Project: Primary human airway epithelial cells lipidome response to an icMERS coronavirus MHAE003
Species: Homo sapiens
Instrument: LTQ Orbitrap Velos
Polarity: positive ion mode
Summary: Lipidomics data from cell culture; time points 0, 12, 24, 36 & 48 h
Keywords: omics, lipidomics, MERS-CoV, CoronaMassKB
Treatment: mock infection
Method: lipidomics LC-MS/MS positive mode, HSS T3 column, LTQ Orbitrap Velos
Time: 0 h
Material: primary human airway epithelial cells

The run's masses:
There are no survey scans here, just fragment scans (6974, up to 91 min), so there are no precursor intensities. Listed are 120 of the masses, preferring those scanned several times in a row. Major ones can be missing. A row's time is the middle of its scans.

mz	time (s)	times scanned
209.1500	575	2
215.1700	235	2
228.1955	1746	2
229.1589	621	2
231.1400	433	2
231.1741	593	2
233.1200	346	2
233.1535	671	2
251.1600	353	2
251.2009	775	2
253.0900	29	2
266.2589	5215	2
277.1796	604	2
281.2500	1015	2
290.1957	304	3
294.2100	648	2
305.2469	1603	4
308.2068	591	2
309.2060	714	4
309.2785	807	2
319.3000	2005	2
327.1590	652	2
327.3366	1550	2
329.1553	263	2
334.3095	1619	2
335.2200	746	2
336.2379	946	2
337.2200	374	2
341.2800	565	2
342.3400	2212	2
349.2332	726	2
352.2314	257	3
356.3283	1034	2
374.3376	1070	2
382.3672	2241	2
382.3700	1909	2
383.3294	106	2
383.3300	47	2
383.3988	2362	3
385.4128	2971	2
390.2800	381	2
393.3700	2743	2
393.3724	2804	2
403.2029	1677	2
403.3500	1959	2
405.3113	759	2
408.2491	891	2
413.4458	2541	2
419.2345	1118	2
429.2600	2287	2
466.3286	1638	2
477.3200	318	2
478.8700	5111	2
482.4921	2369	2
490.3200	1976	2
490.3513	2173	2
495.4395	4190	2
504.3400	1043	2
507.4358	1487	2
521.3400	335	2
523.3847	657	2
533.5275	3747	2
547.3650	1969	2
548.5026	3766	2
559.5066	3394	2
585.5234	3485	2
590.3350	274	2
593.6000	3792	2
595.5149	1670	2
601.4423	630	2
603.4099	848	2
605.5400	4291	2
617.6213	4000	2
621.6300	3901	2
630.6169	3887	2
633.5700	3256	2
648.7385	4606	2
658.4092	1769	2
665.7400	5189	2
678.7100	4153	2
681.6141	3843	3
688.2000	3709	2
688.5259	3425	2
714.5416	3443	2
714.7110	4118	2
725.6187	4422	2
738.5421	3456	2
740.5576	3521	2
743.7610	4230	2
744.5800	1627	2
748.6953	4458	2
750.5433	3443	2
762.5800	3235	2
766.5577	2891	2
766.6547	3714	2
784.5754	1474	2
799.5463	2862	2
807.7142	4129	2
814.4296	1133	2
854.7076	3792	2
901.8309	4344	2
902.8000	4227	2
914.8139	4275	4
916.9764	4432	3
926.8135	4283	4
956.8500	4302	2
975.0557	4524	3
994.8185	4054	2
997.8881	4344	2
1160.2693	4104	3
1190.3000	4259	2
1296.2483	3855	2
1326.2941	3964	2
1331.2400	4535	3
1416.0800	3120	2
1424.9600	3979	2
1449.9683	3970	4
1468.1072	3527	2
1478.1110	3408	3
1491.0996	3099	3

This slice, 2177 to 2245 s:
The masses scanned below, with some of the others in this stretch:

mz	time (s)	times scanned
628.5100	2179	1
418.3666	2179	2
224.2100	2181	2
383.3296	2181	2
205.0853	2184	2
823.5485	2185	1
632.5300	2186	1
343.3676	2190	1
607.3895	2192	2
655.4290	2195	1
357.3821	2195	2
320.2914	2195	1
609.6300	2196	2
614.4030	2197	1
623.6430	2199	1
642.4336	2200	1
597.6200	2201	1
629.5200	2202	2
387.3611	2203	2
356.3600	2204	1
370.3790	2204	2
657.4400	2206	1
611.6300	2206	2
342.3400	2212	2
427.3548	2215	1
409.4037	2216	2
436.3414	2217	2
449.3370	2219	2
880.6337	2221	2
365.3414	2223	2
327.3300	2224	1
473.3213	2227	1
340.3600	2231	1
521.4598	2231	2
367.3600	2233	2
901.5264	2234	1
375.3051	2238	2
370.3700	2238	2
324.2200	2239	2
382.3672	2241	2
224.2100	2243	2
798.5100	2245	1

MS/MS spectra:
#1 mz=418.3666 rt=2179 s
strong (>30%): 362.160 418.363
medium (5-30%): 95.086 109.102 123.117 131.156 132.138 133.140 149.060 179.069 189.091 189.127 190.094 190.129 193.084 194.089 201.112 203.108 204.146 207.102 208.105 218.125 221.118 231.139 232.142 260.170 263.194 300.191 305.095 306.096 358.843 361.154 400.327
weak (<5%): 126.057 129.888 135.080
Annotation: By mass alone: 132.138 C7H18NO+, 123.117 C9H15+, 109.102 C8H13+, 95.086 C7H11+.

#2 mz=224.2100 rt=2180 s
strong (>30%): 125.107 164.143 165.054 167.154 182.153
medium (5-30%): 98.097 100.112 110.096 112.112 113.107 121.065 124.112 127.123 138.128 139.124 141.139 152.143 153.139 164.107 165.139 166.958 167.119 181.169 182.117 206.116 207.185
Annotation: Neutral losses: NH3 to 207.185. Tentative composition C13H26N3+. The call may need more than this one scan.

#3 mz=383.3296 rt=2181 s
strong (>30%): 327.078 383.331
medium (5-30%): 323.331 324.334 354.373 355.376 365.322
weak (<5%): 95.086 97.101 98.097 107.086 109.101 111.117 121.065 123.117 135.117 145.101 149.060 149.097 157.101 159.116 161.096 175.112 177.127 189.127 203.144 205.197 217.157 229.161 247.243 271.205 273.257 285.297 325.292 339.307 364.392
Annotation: Fragment formulas: 365.322 C27H41+, 175.112 C12H15O+, 109.101 C8H13+, 95.086 C7H11+. Tentative composition C27H43O+.

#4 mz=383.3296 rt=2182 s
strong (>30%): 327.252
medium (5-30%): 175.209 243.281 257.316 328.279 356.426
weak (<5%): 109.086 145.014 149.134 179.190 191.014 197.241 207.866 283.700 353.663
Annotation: Tentative composition C27H43O+. This scan alone may not settle the call. Much of the strong signal is not assigned to this ion.

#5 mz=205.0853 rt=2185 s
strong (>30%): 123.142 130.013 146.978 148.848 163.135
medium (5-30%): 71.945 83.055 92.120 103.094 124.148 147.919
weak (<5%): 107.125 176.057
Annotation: Tentative composition C12H13O3+. This scan alone may not settle the call. Much of the strong signal is not assigned to this ion.

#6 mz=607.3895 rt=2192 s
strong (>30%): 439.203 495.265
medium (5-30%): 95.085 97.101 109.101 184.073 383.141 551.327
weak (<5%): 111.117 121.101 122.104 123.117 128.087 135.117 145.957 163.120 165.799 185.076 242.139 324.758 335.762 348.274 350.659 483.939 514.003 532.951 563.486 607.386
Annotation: Neutral losses: C4H8 to 551.327. Peaks explained: 551.327 C34H48O4P+, 495.265 C30H40O4P+, 439.203 C26H32O4P+. Ion C38H56O4P+, likely [M+H]+ of C38H55O4P; structure open.
Possible structures for C38H55O4P [M+H]+ (probability):
  0.16 CC(C)(C)c1ccc(OP(=O)(Oc2ccc(C(C)(C)C)cc2C(C)(C)C)Oc2ccc(C(C)(C)C)cc2C(C)(C)C)cc1 (in silico)
  0.04 (2-tert-butylphenyl) bis(2,4-ditert-butylphenyl) phosphate, CC(C)(C)c1ccc(OP(=O)(Oc2ccccc2C(C)(C)C)Oc2ccc(C(C)(C)C)cc2C(C)(C)C)c(C(C)(C)C)c1
  0.80 other

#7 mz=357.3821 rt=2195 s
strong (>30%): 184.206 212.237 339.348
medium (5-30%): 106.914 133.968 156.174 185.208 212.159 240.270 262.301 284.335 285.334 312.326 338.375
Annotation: Neutral losses: C2H7N to 312.326. By mass alone: 156.174 C10H22N+. Tentative formulas, best first: C22H49N2O+, score 0.34.

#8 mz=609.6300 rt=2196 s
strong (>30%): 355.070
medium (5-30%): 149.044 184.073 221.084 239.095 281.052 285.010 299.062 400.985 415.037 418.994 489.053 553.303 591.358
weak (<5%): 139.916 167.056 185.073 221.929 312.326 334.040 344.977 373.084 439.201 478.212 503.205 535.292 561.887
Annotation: Reads as siloxane background ion.

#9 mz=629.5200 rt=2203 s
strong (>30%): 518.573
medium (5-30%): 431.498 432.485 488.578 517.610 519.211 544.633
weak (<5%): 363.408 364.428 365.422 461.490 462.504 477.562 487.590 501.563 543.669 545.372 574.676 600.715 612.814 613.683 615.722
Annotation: Reads as inorganic or metal-containing ion.

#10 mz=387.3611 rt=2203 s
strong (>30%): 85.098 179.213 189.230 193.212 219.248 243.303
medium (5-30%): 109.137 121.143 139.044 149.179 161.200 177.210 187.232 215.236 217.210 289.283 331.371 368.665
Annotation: Composition C27H47O+; not identified further. This scan alone may not settle the call. Much of the strong signal is not assigned to this ion.

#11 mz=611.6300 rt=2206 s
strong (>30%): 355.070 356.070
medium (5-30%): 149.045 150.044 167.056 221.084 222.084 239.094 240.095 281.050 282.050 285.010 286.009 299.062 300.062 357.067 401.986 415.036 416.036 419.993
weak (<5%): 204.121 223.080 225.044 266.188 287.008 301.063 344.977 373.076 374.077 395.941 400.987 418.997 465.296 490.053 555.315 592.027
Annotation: Reads as siloxane background ion.

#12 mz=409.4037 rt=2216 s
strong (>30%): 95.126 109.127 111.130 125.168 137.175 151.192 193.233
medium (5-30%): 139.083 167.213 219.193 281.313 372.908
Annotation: Composition C27H53O2+; not identified further. This scan alone may not settle the call. Much of the strong signal is not assigned to this ion.

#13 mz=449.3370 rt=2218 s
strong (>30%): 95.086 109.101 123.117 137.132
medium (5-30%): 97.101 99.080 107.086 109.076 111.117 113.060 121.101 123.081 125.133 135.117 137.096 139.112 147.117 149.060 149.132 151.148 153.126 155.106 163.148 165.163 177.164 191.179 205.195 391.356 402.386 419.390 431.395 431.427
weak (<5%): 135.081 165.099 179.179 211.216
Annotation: By mass alone: 137.132 C10H17+, 123.117 C9H15+, 109.101 C8H13+, 97.101 C7H13+, 95.086 C7H11+. Tentative formulas, best first: C26H45N2O4+, score 0.38.

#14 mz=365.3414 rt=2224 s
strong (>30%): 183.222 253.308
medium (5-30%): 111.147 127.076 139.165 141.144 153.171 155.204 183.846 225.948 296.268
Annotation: Composition C24H45O2+; not identified further. This scan alone may not settle the call. Much of the strong signal is not assigned to this ion.

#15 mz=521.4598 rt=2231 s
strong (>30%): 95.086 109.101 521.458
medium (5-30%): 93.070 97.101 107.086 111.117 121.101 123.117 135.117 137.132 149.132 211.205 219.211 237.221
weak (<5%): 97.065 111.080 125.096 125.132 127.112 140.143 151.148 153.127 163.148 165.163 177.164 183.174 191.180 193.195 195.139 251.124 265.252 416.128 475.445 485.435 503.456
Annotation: By mass alone: 135.117 C10H15+, 123.117 C9H15+, 121.101 C9H13+, 109.101 C8H13+, 95.086 C7H11+.

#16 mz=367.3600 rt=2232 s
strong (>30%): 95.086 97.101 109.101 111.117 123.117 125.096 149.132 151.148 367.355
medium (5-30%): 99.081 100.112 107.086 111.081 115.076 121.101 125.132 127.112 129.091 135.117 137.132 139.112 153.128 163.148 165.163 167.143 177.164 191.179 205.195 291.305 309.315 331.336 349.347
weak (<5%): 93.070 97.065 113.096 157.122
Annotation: By mass alone: 149.132 C11H17+, 123.117 C9H15+, 109.101 C8H13+, 97.101 C7H13+, 95.086 C7H11+.

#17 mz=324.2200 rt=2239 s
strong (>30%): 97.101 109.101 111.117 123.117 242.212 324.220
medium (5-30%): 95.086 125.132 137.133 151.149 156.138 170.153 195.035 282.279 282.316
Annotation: By mass alone: 123.117 C9H15+, 111.117 C8H15+, 109.101 C8H13+, 97.101 C7H13+, 95.086 C7H11+. Tentative formulas, best first: C15H34NO4S+, score 0.28.

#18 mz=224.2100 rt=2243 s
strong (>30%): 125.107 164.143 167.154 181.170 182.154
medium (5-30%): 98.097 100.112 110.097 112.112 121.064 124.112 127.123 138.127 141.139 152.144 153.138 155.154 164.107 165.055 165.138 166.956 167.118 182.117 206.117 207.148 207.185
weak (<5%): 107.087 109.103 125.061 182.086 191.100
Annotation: Neutral losses: NH3 to 207.185, C3H9N to 165.138. Tentative composition C13H26N3+. This scan alone may not settle the call.

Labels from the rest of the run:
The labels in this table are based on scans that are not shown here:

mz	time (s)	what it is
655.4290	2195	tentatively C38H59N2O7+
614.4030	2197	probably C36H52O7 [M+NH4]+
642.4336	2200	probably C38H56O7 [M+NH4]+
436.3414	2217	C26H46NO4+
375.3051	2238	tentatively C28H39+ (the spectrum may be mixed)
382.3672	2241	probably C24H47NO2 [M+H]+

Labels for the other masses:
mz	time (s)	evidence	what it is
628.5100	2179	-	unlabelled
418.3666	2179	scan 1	unlabelled
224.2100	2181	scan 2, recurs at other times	tentatively C13H26N3+ (perhaps background, or a peak's tail)
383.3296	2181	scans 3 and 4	tentatively C27H43O+
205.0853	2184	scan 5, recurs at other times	tentatively C12H13O3+ (the spectrum may be mixed) (perhaps background, or a peak's tail)
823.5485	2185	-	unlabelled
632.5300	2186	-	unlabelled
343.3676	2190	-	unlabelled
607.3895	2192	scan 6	probably C38H55O4P [M+H]+
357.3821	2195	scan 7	unlabelled
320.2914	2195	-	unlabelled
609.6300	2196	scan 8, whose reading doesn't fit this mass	unlabelled
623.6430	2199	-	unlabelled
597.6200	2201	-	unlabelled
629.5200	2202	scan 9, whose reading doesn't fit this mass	unlabelled
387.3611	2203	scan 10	probably C27H47O+ (the spectrum may be mixed)
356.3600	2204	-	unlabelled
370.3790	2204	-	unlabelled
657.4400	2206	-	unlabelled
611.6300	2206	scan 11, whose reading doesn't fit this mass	unlabelled
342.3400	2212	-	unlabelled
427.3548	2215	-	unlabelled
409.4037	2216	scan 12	probably C27H53O2+ (the spectrum may be mixed)
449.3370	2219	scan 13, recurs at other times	unlabelled (perhaps background, or a peak's tail)
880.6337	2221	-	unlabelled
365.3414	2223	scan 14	probably C24H45O2+ (the spectrum may be mixed)
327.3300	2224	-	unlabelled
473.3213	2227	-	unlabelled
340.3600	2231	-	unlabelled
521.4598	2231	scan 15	unlabelled
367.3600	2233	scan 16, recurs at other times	unlabelled (perhaps background, or a peak's tail)
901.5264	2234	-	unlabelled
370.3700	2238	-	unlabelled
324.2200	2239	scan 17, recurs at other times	unlabelled (perhaps background, or a peak's tail)
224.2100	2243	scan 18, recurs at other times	tentatively C13H26N3+ (perhaps background, or a peak's tail)
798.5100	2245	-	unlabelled